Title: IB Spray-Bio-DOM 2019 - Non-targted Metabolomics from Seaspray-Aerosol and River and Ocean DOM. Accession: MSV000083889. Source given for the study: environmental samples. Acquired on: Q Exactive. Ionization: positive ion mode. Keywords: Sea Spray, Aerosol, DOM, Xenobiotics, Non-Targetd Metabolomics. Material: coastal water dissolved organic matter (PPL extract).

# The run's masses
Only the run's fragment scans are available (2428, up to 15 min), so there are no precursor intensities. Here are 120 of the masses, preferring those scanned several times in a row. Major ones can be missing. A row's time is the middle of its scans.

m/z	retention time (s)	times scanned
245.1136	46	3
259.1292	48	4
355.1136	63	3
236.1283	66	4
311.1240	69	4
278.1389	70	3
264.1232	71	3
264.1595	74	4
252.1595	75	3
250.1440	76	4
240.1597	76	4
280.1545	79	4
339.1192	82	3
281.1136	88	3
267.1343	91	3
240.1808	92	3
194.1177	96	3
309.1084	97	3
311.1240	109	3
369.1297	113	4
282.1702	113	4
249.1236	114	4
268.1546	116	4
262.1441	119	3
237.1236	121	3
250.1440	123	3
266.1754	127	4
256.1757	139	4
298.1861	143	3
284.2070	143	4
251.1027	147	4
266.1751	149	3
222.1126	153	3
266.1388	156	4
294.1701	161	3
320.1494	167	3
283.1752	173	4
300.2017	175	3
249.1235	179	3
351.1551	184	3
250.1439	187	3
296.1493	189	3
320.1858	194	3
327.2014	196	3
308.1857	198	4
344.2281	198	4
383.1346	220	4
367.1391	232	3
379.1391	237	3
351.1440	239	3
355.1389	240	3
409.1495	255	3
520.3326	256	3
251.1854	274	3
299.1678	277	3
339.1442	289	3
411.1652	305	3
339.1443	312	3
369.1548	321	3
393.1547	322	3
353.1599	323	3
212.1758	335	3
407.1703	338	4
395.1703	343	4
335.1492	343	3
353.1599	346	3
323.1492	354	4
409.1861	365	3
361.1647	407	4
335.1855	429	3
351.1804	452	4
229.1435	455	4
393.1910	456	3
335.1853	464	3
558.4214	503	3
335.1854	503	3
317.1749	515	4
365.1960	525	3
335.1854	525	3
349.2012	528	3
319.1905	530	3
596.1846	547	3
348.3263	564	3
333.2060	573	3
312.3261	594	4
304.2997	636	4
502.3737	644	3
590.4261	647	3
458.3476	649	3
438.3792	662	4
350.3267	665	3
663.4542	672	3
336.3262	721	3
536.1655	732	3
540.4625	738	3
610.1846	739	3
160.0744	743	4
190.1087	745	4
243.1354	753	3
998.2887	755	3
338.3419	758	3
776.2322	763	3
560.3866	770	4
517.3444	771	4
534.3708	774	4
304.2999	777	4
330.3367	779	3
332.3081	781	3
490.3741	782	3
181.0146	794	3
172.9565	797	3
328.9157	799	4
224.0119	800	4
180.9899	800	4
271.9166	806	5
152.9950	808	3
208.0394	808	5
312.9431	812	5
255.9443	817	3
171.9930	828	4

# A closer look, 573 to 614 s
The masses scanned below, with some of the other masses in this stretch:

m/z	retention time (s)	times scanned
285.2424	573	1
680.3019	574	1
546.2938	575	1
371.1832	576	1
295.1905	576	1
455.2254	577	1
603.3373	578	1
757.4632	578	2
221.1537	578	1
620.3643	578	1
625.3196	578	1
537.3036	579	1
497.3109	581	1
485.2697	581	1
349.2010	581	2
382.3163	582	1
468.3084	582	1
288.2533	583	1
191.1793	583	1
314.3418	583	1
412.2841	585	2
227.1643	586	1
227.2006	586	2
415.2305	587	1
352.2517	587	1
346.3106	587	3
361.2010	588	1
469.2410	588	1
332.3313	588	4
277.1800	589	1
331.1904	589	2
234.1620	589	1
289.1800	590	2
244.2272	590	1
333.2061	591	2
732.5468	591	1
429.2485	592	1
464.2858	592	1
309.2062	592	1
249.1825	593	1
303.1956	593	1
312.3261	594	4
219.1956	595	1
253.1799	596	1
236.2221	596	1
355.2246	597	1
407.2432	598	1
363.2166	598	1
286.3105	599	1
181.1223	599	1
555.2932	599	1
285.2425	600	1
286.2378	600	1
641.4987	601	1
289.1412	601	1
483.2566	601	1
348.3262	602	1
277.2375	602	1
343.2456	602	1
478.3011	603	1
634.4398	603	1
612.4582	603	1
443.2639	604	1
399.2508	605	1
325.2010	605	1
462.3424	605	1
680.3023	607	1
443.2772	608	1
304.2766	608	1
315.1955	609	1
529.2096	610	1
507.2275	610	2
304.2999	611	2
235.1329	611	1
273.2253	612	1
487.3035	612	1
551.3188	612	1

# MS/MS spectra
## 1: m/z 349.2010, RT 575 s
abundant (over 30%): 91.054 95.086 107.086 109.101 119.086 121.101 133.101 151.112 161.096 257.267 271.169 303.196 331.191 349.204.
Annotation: Composition C20H29O5+; not identified further.
Assigned peaks: m/z 349.204 precursor; m/z 331.191 C20H27O4+; m/z 303.196 C19H27O3+; m/z 271.169 C18H23O2+; m/z 161.096 C11H13O+; m/z 151.112 C10H15O+; m/z 133.101 C10H13+; m/z 121.101 C9H13+; m/z 119.086 C9H11+; m/z 109.101 C8H13+; m/z 107.086 C8H11+; m/z 95.086 C7H11+; m/z 91.054 C7H7+

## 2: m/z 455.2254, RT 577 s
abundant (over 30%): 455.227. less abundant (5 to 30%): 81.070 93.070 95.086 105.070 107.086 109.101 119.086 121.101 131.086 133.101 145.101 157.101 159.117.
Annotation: Best ion formula, uncertain: C21H36NaO9+.
Assigned peaks: m/z 455.227 precursor; m/z 159.117 C12H15+; m/z 157.101 C12H13+; m/z 145.101 C11H13+; m/z 133.101 C10H13+; m/z 131.086 C10H11+; m/z 121.101 C9H13+; m/z 119.086 C9H11+; m/z 109.101 C8H13+; m/z 107.086 C8H11+; m/z 105.070 C8H9+; m/z 95.086 C7H11+; m/z 93.070 C7H9+; m/z 81.070 C6H9+

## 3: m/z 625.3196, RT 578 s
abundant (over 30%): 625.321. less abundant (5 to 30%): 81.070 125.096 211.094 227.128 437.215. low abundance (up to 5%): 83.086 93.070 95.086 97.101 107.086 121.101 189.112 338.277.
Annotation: Best ion formula, uncertain: C30H50NaO12+.
Assigned peaks: m/z 625.321 precursor; m/z 437.215 C21H34NaO8+; m/z 227.128 C12H19O4+; m/z 211.094 C9H16NaO4+; m/z 189.112 C9H17O4+; m/z 125.096 C8H13O+; m/z 121.101 C9H13+; m/z 107.086 C8H11+; m/z 97.101 C7H13+; m/z 95.086 C7H11+; m/z 93.070 C7H9+; m/z 83.086 C6H11+; m/z 81.070 C6H9+

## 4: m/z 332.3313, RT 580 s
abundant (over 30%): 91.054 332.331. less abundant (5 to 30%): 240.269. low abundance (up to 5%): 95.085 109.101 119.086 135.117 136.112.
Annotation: Composition C23H42N+; not identified further.
Assigned peaks: m/z 332.331 precursor; m/z 240.269 C16H34N+; m/z 91.054 C7H7+

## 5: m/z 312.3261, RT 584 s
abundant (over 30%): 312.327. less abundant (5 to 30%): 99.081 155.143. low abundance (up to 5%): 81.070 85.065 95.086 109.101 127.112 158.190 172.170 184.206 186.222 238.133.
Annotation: Composition C20H42NO+; not identified further.
Assigned peaks: m/z 312.327 precursor; m/z 186.222 C12H28N+; m/z 172.170 C10H22NO+; m/z 158.190 C10H24N+; m/z 155.143 C10H19O+; m/z 127.112 C8H15O+; m/z 109.101 C8H13+; m/z 99.081 C6H11O+; m/z 95.086 C7H11+; m/z 85.065 C5H9O+; m/z 81.070 C6H9+

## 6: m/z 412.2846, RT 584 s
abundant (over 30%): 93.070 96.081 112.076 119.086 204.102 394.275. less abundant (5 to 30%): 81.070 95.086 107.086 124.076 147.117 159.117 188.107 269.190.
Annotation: Composition C26H38NO3+; not identified further.
Assigned peaks: m/z 394.275 C26H36NO2+; m/z 269.190 C19H25O+; m/z 204.102 C12H14NO2+; m/z 188.107 C12H14NO+; m/z 159.117 C12H15+; m/z 147.117 C11H15+; m/z 124.076 C7H10NO+; m/z 119.086 C9H11+; m/z 112.076 C6H10NO+; m/z 107.086 C8H11+; m/z 96.081 C6H10N+; m/z 95.086 C7H11+; m/z 93.070 C7H9+; m/z 81.070 C6H9+

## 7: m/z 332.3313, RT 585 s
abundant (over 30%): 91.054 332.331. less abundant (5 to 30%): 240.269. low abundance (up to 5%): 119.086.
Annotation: Benzyl-dimethyl-tetradecylammonium, CCCCCCCCCCCCCC[N+](C)(C)Cc1ccccc1 or a close isomer (C23H42N, [M]+). Class: Benzene and substituted derivatives.
Assigned peaks: m/z 332.331 precursor; m/z 240.269 C16H34N+; m/z 91.054 C7H7+

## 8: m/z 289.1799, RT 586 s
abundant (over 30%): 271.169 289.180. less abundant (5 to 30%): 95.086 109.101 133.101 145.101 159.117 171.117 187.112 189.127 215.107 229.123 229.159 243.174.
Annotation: Composition C18H25O3+; not identified further.
Assigned peaks: m/z 289.180 precursor; m/z 271.169 C18H23O2+; m/z 243.174 C17H23O+; m/z 229.159 C16H21O+; m/z 229.123 C15H17O2+; m/z 215.107 C14H15O2+; m/z 189.127 C13H17O+; m/z 187.112 C13H15O+; m/z 171.117 C13H15+; m/z 159.117 C12H15+; m/z 145.101 C11H13+; m/z 133.101 C10H13+; m/z 109.101 C8H13+; m/z 95.086 C7H11+

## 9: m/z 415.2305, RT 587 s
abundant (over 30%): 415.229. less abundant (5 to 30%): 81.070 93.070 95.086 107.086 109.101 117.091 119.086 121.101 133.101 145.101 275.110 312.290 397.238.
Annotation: Best ion formula, uncertain: C19H36NaO8+. Another ion of the same compound would help confirm this.
Assigned peaks: m/z 415.229 precursor; m/z 275.110 C10H20NaO7+; m/z 145.101 C11H13+; m/z 133.101 C10H13+; m/z 121.101 C9H13+; m/z 119.086 C9H11+; m/z 117.091 C6H13O2+; m/z 109.101 C8H13+; m/z 107.086 C8H11+; m/z 95.086 C7H11+; m/z 93.070 C7H9+; m/z 81.070 C6H9+

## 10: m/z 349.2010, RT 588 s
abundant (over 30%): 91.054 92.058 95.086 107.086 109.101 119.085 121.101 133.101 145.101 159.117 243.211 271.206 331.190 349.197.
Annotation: Best ion formula, uncertain: C20H29O5+.
Assigned peaks: m/z 349.197 precursor; m/z 331.190 C20H27O4+; m/z 271.206 C19H27O+; m/z 243.211 C18H27+; m/z 159.117 C12H15+; m/z 145.101 C11H13+; m/z 133.101 C10H13+; m/z 121.101 C9H13+; m/z 119.085 C9H11+; m/z 109.101 C8H13+; m/z 107.086 C8H11+; m/z 95.086 C7H11+; m/z 91.054 C7H7+

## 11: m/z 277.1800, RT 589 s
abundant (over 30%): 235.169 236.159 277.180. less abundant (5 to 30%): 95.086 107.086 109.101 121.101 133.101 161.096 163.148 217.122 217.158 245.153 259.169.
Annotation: Composition C17H25O3+; not identified further.
Assigned peaks: m/z 277.180 precursor; m/z 259.169 C17H23O2+; m/z 245.153 C16H21O2+; m/z 235.169 C15H23O2+; m/z 217.158 C15H21O+; m/z 217.122 C14H17O2+; m/z 163.148 C12H19+; m/z 161.096 C11H13O+; m/z 133.101 C10H13+; m/z 121.101 C9H13+; m/z 109.101 C8H13+; m/z 107.086 C8H11+; m/z 95.086 C7H11+

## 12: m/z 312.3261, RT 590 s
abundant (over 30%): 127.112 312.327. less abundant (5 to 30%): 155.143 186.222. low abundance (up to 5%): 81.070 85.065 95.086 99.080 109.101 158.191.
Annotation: Composition C20H42NO+; not identified further.
Assigned peaks: m/z 312.327 precursor; m/z 186.222 C12H28N+; m/z 155.143 C10H19O+; m/z 127.112 C8H15O+

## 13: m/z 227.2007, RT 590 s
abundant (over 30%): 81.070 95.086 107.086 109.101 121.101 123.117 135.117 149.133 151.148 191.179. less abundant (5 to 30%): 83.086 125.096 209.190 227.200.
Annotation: Composition C14H27O2+; not identified further.
Assigned peaks: m/z 227.200 precursor; m/z 209.190 C14H25O+; m/z 191.179 C14H23+; m/z 151.148 C11H19+; m/z 149.133 C11H17+; m/z 125.096 C8H13O+; m/z 123.117 C9H15+; m/z 121.101 C9H13+; m/z 109.101 C8H13+; m/z 107.086 C8H11+; m/z 95.086 C7H11+; m/z 83.086 C6H11+; m/z 81.070 C6H9+

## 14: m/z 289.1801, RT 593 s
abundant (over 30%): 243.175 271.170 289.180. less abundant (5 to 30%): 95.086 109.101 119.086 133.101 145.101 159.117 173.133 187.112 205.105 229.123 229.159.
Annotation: Composition C18H25O3+; not identified further.
Assigned peaks: m/z 289.180 precursor; m/z 271.170 C18H23O2+; m/z 243.175 C17H23O+; m/z 229.159 C16H21O+; m/z 229.123 C15H17O2+; m/z 187.112 C13H15O+; m/z 173.133 C13H17+; m/z 159.117 C12H15+; m/z 145.101 C11H13+; m/z 133.101 C10H13+; m/z 119.086 C9H11+; m/z 109.101 C8H13+; m/z 95.086 C7H11+

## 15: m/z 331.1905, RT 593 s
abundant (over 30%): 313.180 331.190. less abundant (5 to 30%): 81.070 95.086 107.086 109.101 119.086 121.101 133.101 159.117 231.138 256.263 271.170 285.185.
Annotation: Composition C20H27O4+; not identified further.
Assigned peaks: m/z 331.190 precursor; m/z 313.180 C20H25O3+; m/z 285.185 C19H25O2+; m/z 271.170 C18H23O2+; m/z 231.138 C15H19O2+; m/z 159.117 C12H15+; m/z 133.101 C10H13+; m/z 121.101 C9H13+; m/z 119.086 C9H11+; m/z 109.101 C8H13+; m/z 107.086 C8H11+; m/z 95.086 C7H11+; m/z 81.070 C6H9+

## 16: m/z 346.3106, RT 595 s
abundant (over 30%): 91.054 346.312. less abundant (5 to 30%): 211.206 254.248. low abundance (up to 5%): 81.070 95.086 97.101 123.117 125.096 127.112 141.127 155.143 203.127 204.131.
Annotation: Ion C23H40NO+, likely [M]+ of C23H40NO; structure open. Class: Benzene and substituted derivatives.
Assigned peaks: m/z 346.312 precursor; m/z 254.248 C16H32NO+; m/z 211.206 C14H27O+; m/z 155.143 C10H19O+; m/z 141.127 C9H17O+; m/z 127.112 C8H15O+; m/z 125.096 C8H13O+; m/z 123.117 C9H15+; m/z 97.101 C7H13+; m/z 91.054 C7H7+; m/z 81.070 C6H9+
Candidates for C23H40NO [M]+, with the chance of each: CC(=O)CCCCCCCCCCCC[N+](C)(C)Cc1ccccc1: 0.06; CCCCCCCCCCCC(=O)CC[N+](C)(C)Cc1ccccc1 (in silico): 0.04; CCCCCCCCC(=O)CCCCC[N+](C)(C)Cc1ccccc1 (in silico): 0.03; none of these: 0.87

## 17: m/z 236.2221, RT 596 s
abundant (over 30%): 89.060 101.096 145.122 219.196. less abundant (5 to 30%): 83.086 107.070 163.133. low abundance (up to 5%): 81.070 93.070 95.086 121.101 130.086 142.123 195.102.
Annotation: Likely 1-[2-(2-butoxyethoxy)ethoxy]butane, CCCCOCCOCCOCCCC (C12H26O3, [M+NH4]+). Class: Organooxygen compounds.
Assigned peaks: m/z 219.196 C12H27O3+; m/z 163.133 C8H19O3+ (*OCCOCCOCCCC); m/z 107.070 C4H11O3+; m/z 101.096 C6H13O+ (*CCOCCCC); m/z 83.086 C6H11+
Candidates for C12H26O3 [M+NH4]+, with the chance of each: 1-[2-(2-butoxyethoxy)ethoxy]butane, CCCCOCCOCCOCCCC: 0.79; none of these: 0.21

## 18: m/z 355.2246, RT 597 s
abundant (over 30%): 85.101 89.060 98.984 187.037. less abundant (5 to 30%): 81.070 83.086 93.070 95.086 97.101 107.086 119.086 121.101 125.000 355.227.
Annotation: Tentatively 2-(2-dodecoxyethoxy)ethyl dihydrogen phosphate, CCCCCCCCCCCCOCCOCCOP(=O)(O)O or a related isomer (C16H35O6P, [M+H]+). Class: Organic phosphoric acids and derivatives.
Assigned peaks: m/z 355.227 precursor; m/z 187.037 C4H12O6P+; m/z 125.000 C2H6O4P+; m/z 121.101 C9H13+; m/z 119.086 C9H11+; m/z 107.086 C8H11+; m/z 98.984 H4O4P+; m/z 97.101 C7H13+; m/z 95.086 C7H11+; m/z 93.070 C7H9+; m/z 89.060 C4H9O2+; m/z 85.101 C6H13+; m/z 83.086 C6H11+; m/z 81.070 C6H9+
Candidates for C16H35O6P [M+H]+, with the chance of each: 2-(2-dodecoxyethoxy)ethyl dihydrogen phosphate, CCCCCCCCCCCCOCCOCCOP(=O)(O)O: 0.27; none of these: 0.73

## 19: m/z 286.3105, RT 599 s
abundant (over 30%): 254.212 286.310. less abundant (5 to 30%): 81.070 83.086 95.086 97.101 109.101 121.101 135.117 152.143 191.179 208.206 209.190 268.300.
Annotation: Best ion formula, uncertain: C18H40NO+. Some main peaks are unassigned, so the spectrum may be mixed.

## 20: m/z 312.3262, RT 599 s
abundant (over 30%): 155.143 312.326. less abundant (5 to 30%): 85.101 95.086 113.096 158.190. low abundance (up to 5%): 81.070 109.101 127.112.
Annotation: Composition C20H42NO+; not identified further. May be an in-source fragment.
Assigned peaks: m/z 312.326 precursor; m/z 158.190 C10H24N+; m/z 155.143 C10H19O+; m/z 113.096 C7H13O+; m/z 95.086 C7H11+; m/z 85.101 C6H13+; m/z 81.070 C6H9+

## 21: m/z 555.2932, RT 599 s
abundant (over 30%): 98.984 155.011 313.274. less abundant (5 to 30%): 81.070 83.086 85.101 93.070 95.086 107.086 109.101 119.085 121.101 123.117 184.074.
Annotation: Best ion formula, uncertain: C30H44NaO8+.
Assigned peaks: m/z 313.274 C19H37O3+; m/z 123.117 C9H15+; m/z 121.101 C9H13+; m/z 119.085 C9H11+; m/z 109.101 C8H13+; m/z 107.086 C8H11+; m/z 95.086 C7H11+; m/z 93.070 C7H9+; m/z 85.101 C6H13+; m/z 83.086 C6H11+; m/z 81.070 C6H9+

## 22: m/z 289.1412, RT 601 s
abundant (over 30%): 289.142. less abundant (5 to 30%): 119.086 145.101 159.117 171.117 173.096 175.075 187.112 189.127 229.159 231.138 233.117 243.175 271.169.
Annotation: Ion C15H22NaO4+, likely [M+Na]+ of C15H22O4; structure open.
Assigned peaks: m/z 289.142 precursor; m/z 233.117 C14H17O3+; m/z 231.138 C15H19O2+; m/z 189.127 C13H17O+; m/z 187.112 C13H15O+; m/z 175.075 C11H11O2+; m/z 173.096 C12H13O+; m/z 171.117 C13H15+; m/z 159.117 C12H15+; m/z 145.101 C11H13+; m/z 119.086 C9H11+

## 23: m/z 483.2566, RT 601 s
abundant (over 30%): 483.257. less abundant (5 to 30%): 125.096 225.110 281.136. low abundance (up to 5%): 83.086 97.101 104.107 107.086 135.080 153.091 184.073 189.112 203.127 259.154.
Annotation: Ion C23H40NaO9+, likely [M+Na]+ of C23H40O9; structure open.
Assigned peaks: m/z 483.257 precursor; m/z 281.136 C13H22NaO5+; m/z 259.154 C13H23O5+; m/z 225.110 C10H18NaO4+; m/z 203.127 C10H19O4+; m/z 189.112 C9H17O4+; m/z 153.091 C9H13O2+; m/z 135.080 C9H11O+; m/z 125.096 C8H13O+; m/z 107.086 C8H11+; m/z 97.101 C7H13+

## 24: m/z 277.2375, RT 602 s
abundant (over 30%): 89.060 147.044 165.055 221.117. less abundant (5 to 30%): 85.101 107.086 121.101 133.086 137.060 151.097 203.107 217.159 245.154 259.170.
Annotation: Composition C15H33O4+; not identified further.

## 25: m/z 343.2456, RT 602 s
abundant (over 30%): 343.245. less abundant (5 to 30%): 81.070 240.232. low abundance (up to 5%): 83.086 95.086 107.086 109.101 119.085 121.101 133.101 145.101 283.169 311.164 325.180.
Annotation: Ion C17H36NaO5+, likely [M+Na]+ of C17H36O5; structure open. Class: Organooxygen compounds. Another ion of the same compound would help confirm this.
Assigned peaks: m/z 343.245 precursor; m/z 145.101 C11H13+; m/z 133.101 C10H13+; m/z 121.101 C9H13+; m/z 119.085 C9H11+; m/z 109.101 C8H13+; m/z 107.086 C8H11+; m/z 95.086 C7H11+; m/z 83.086 C6H11+; m/z 81.070 C6H9+

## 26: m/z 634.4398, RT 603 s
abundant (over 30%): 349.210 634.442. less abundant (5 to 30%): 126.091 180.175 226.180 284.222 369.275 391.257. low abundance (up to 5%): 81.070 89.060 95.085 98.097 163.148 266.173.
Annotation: Best ion formula, uncertain: C33H61N3NaO7+. Another ion of the same compound would help confirm this.
Assigned peaks: m/z 634.442 precursor; m/z 391.257 C20H36N2NaO4+; m/z 369.275 C20H37N2O4+; m/z 349.210 C17H30N2NaO4+; m/z 284.222 C16H30NO3+; m/z 226.180 C13H24NO2+; m/z 180.175 C12H22N+; m/z 126.091 C7H12NO+

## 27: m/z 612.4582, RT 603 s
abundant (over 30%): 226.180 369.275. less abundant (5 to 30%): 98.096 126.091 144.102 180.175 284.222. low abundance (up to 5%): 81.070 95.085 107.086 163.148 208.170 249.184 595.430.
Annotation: Best ion formula, uncertain: C33H62N3O7+.
Assigned peaks: m/z 369.275 C20H37N2O4+; m/z 284.222 C16H30NO3+; m/z 226.180 C13H24NO2+; m/z 180.175 C12H22N+; m/z 163.148 C12H19+; m/z 144.102 C7H14NO2+; m/z 126.091 C7H12NO+; m/z 98.096 C6H12N+; m/z 81.070 C6H9+

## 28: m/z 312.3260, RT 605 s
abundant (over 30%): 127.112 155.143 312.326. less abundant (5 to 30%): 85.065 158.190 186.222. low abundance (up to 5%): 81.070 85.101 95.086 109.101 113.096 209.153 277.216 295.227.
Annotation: Composition C20H42NO+; not identified further. May be an in-source fragment.
Assigned peaks: m/z 312.326 precursor; m/z 186.222 C12H28N+; m/z 158.190 C10H24N+; m/z 155.143 C10H19O+; m/z 127.112 C8H15O+; m/z 85.065 C5H9O+

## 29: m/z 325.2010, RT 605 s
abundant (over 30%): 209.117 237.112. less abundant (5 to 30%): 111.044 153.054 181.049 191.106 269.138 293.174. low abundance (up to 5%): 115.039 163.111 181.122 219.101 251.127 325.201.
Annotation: Ion C18H29O5+, likely [M+H]+ of C18H28O5; structure open.
Assigned peaks: m/z 325.201 precursor; m/z 293.174 C17H25O4+; m/z 269.138 C14H21O5+; m/z 237.112 C13H17O4+; m/z 209.117 C12H17O3+; m/z 191.106 C12H15O2+; m/z 181.049 C9H9O4+; m/z 153.054 C8H9O3+; m/z 111.044 C6H7O2+

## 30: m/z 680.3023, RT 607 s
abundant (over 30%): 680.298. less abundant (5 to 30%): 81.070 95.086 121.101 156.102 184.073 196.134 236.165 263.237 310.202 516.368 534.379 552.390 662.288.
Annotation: By mass alone: 156.102 C8H14NO2+, 121.101 C9H13+, 95.086 C7H11+, 81.070 C6H9+.

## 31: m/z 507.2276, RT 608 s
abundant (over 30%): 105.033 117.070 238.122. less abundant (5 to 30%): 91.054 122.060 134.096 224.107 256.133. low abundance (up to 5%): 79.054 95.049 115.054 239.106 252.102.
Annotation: Asperphenamate, C32H30N2O4, [M+H]+, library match (level 2). SMILES O=C(NC(COC(=O)C(Cc1ccccc1)NC(=O)c1ccccc1)Cc1ccccc1)c1ccccc1.
Assigned peaks: m/z 256.133 C16H18NO2+; m/z 252.102 C16H14NO2+; m/z 239.106 C16H15O2+; m/z 238.122 C16H16NO+ (*CC(Cc1ccccc1)NC(=O)c1ccccc1); m/z 224.107 C15H14NO+ (*C(Cc1ccccc1)NC(=O)c1ccccc1); m/z 134.096 C9H12N+; m/z 122.060 C7H8NO+ (*NC(=O)c1ccccc1); m/z 117.070 C9H9+; m/z 115.054 C9H7+; m/z 105.033 C7H5O+ benzoyl; m/z 95.049 C6H7O+; m/z 91.054 C7H7+ benzyl/tropylium; m/z 79.054 C6H7+ (*c1ccccc1)

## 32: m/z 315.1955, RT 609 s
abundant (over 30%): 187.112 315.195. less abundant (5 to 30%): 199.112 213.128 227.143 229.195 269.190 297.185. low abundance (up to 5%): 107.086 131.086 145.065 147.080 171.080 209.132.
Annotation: Tentative: 1,4a-dimethyl-9-oxo-7-propan-2-yl-3,4,10,10a-tetrahydro-2H-phenanthrene-1-carboxylic acid (C20H26O3, [M+H]+), CC(C)c1ccc2c(c1)C(=O)CC1C(C)(C(=O)O)CCCC21C, or a close isomer. Compound class: Lipids and lipid-like molecules > Prenol lipids.
Assigned peaks: m/z 315.195 precursor; m/z 269.190 C19H25O+; m/z 227.143 C16H19O+; m/z 213.128 C15H17O+; m/z 209.132 C16H17+; m/z 199.112 C14H15O+; m/z 187.112 C13H15O+; m/z 171.080 C12H11O+; m/z 147.080 C10H11O+; m/z 145.065 C10H9O+; m/z 131.086 C10H11+

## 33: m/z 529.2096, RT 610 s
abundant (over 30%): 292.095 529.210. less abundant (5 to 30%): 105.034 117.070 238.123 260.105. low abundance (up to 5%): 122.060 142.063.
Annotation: Appears at about the same time as scan 31, and together they fit one molecule, C32H30N2O4, as [M+H]+ there and [M+Na]+ here. Neutral formula C32H30N2O4 ([M+Na]+); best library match Asperphenamate, SMILES O=C(NC(COC(=O)C(Cc1ccccc1)NC(=O)c1ccccc1)Cc1ccccc1)c1ccccc1.
Assigned peaks: m/z 529.210 precursor; m/z 292.095 C16H15NNaO3+; m/z 260.105 C16H15NNaO+; m/z 238.123 C16H16NO+ (*CC(Cc1ccccc1)NC(=O)c1ccccc1); m/z 122.060 C7H8NO+ (*NC(=O)c1ccccc1); m/z 117.070 C9H9+; m/z 105.034 C7H5O+ benzoyl

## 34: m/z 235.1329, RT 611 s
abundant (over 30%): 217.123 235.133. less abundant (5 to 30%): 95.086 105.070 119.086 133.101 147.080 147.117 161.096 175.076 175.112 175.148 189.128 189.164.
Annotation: Ion C14H19O3+, likely [M+H]+ of C14H18O3; structure open.
Assigned peaks: m/z 235.133 precursor; m/z 217.123 C14H17O2+; m/z 189.128 C13H17O+; m/z 175.112 C12H15O+; m/z 175.076 C11H11O2+; m/z 161.096 C11H13O+; m/z 147.117 C11H15+; m/z 147.080 C10H11O+; m/z 133.101 C10H13+; m/z 119.086 C9H11+; m/z 105.070 C8H9+; m/z 95.086 C7H11+

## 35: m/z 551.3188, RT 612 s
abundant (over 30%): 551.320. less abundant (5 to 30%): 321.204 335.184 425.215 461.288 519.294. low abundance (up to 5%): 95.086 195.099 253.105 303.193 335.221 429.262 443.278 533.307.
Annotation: Ion C28H48NaO9+, likely [M+Na]+ of C28H48O9; structure open.
Assigned peaks: m/z 551.320 precursor; m/z 533.307 C28H46NaO8+; m/z 519.294 C27H44NaO8+; m/z 461.288 C25H42NaO6+; m/z 429.262 C24H38NaO5+; m/z 425.215 C20H34NaO8+; m/z 335.221 C20H31O4+; m/z 335.184 C17H28NaO5+; m/z 321.204 C17H30NaO4+; m/z 303.193 C17H28NaO3+; m/z 253.105 C11H18NaO5+; m/z 195.099 C9H16NaO3+; m/z 95.086 C7H11+

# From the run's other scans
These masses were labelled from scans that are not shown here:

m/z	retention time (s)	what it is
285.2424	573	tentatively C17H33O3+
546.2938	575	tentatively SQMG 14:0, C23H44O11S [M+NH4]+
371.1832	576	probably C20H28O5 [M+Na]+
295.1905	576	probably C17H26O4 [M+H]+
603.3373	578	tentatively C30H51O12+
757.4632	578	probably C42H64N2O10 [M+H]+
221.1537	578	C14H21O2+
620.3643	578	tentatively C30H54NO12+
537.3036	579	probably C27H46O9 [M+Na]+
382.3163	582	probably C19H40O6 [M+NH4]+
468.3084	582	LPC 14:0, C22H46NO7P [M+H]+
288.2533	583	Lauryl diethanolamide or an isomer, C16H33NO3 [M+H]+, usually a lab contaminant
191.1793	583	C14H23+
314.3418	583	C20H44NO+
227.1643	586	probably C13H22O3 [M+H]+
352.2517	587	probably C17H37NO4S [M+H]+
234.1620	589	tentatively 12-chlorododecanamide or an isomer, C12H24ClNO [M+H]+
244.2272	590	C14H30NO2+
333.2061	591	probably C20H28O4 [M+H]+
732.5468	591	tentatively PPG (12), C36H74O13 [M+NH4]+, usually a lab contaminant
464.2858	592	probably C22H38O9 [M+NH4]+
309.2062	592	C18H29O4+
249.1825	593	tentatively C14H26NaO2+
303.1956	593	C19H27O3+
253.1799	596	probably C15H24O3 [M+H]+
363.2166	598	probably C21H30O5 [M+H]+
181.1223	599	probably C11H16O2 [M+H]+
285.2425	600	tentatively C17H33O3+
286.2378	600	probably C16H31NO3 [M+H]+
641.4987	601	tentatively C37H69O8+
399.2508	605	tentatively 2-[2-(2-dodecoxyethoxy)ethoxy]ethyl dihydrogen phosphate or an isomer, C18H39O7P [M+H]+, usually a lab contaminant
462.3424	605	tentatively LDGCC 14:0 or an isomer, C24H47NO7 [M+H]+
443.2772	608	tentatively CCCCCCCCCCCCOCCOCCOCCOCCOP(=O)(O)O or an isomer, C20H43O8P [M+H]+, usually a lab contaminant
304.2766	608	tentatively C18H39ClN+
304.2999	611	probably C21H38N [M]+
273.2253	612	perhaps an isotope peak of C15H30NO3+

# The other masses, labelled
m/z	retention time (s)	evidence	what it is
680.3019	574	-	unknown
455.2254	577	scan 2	tentatively C21H36NaO9+
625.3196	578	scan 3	tentatively C30H50NaO12+
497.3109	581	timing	probably [M+H-H2O]+ of the molecule that gives 537.3036 (C27H46O9)
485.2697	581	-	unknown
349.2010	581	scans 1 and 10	C20H29O5+
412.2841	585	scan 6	C26H38NO3+
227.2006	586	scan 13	C14H27O2+
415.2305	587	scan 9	tentatively C19H36NaO8+
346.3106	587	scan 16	probably C23H40NO [M]+
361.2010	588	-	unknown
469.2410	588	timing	probably [M+Na]+ of the molecule that gives 464.2858 (C22H38O9)
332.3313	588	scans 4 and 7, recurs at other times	Benzyl-dimethyl-tetradecylammonium or an isomer, C23H42N [M]+, usually a lab contaminant (perhaps background, or a peak's tail)
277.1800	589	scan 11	C17H25O3+
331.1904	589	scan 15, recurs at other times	C20H27O4+ (perhaps background, or a peak's tail)
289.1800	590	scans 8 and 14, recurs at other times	C18H25O3+ (perhaps background, or a peak's tail)
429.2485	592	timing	probably [M+H-H2O]+ of the molecule that gives 464.2858 (C22H38O9)
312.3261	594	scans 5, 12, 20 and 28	C20H42NO+
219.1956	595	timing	probably [M+H]+ of the molecule that gives 236.2221 (likely 1-[2-(2-butoxyethoxy)ethoxy]butane), usually a lab contaminant
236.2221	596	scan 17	likely 1-[2-(2-butoxyethoxy)ethoxy]butane, C12H26O3 [M+NH4]+, usually a lab contaminant
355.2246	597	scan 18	tentatively 2-(2-dodecoxyethoxy)ethyl dihydrogen phosphate or an isomer, C16H35O6P [M+H]+, usually a lab contaminant
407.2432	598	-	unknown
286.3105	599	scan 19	tentatively C18H40NO+ (the spectrum may be mixed)
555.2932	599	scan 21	tentatively C30H44NaO8+
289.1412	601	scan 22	probably C15H22O4 [M+Na]+
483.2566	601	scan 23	probably C23H40O9 [M+Na]+
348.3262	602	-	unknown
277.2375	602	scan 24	probably C15H33O4+
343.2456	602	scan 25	probably C17H36O5 [M+Na]+
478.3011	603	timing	probably [M+NH4]+ of the molecule that gives 483.2566 (C23H40O9)
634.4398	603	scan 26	tentatively C33H61N3NaO7+
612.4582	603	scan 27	tentatively C33H62N3O7+
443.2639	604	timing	probably [M+H-H2O]+ of the molecule that gives 483.2566 (C23H40O9)
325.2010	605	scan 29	probably C18H28O5 [M+H]+
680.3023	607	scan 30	unknown
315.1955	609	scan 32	tentatively 1,4a-dimethyl-9-oxo-7-propan-2-yl-3,4,10,10a-tetrahydro-2H-phenanthrene-1-carboxylic acid or an isomer, C20H26O3 [M+H]+
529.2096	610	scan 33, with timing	probably [M+Na]+ of the molecule that gives 507.2275 (putatively Asperphenamate)
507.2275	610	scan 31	putatively Asperphenamate, C32H30N2O4 [M+H]+
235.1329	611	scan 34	probably C14H18O3 [M+H]+
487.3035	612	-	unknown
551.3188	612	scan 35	probably C28H48O9 [M+Na]+

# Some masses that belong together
- At 579 s, 2 masses probably come from one molecule, C27H46O9: 537.3036 [M+Na]+ and 497.3109 [M+H-H2O]+.
- At 592 s, 3 masses probably come from one molecule, C22H38O9: 464.2858 [M+NH4]+, 469.2410 [M+Na]+ and 429.2485 [M+H-H2O]+.
- At 596 s, 2 masses probably come from one molecule, likely 1-[2-(2-butoxyethoxy)ethoxy]butane (C12H26O3), usually a lab contaminant: 236.2221 [M+NH4]+ and 219.1956 [M+H]+.
- At 601 s, 3 masses probably come from one molecule, C23H40O9: 483.2566 [M+Na]+, 478.3011 [M+NH4]+ and 443.2639 [M+H-H2O]+.
- At 610 s, 2 masses probably come from one molecule, putatively Asperphenamate (C32H30N2O4): 507.2275 [M+H]+ and 529.2096 [M+Na]+.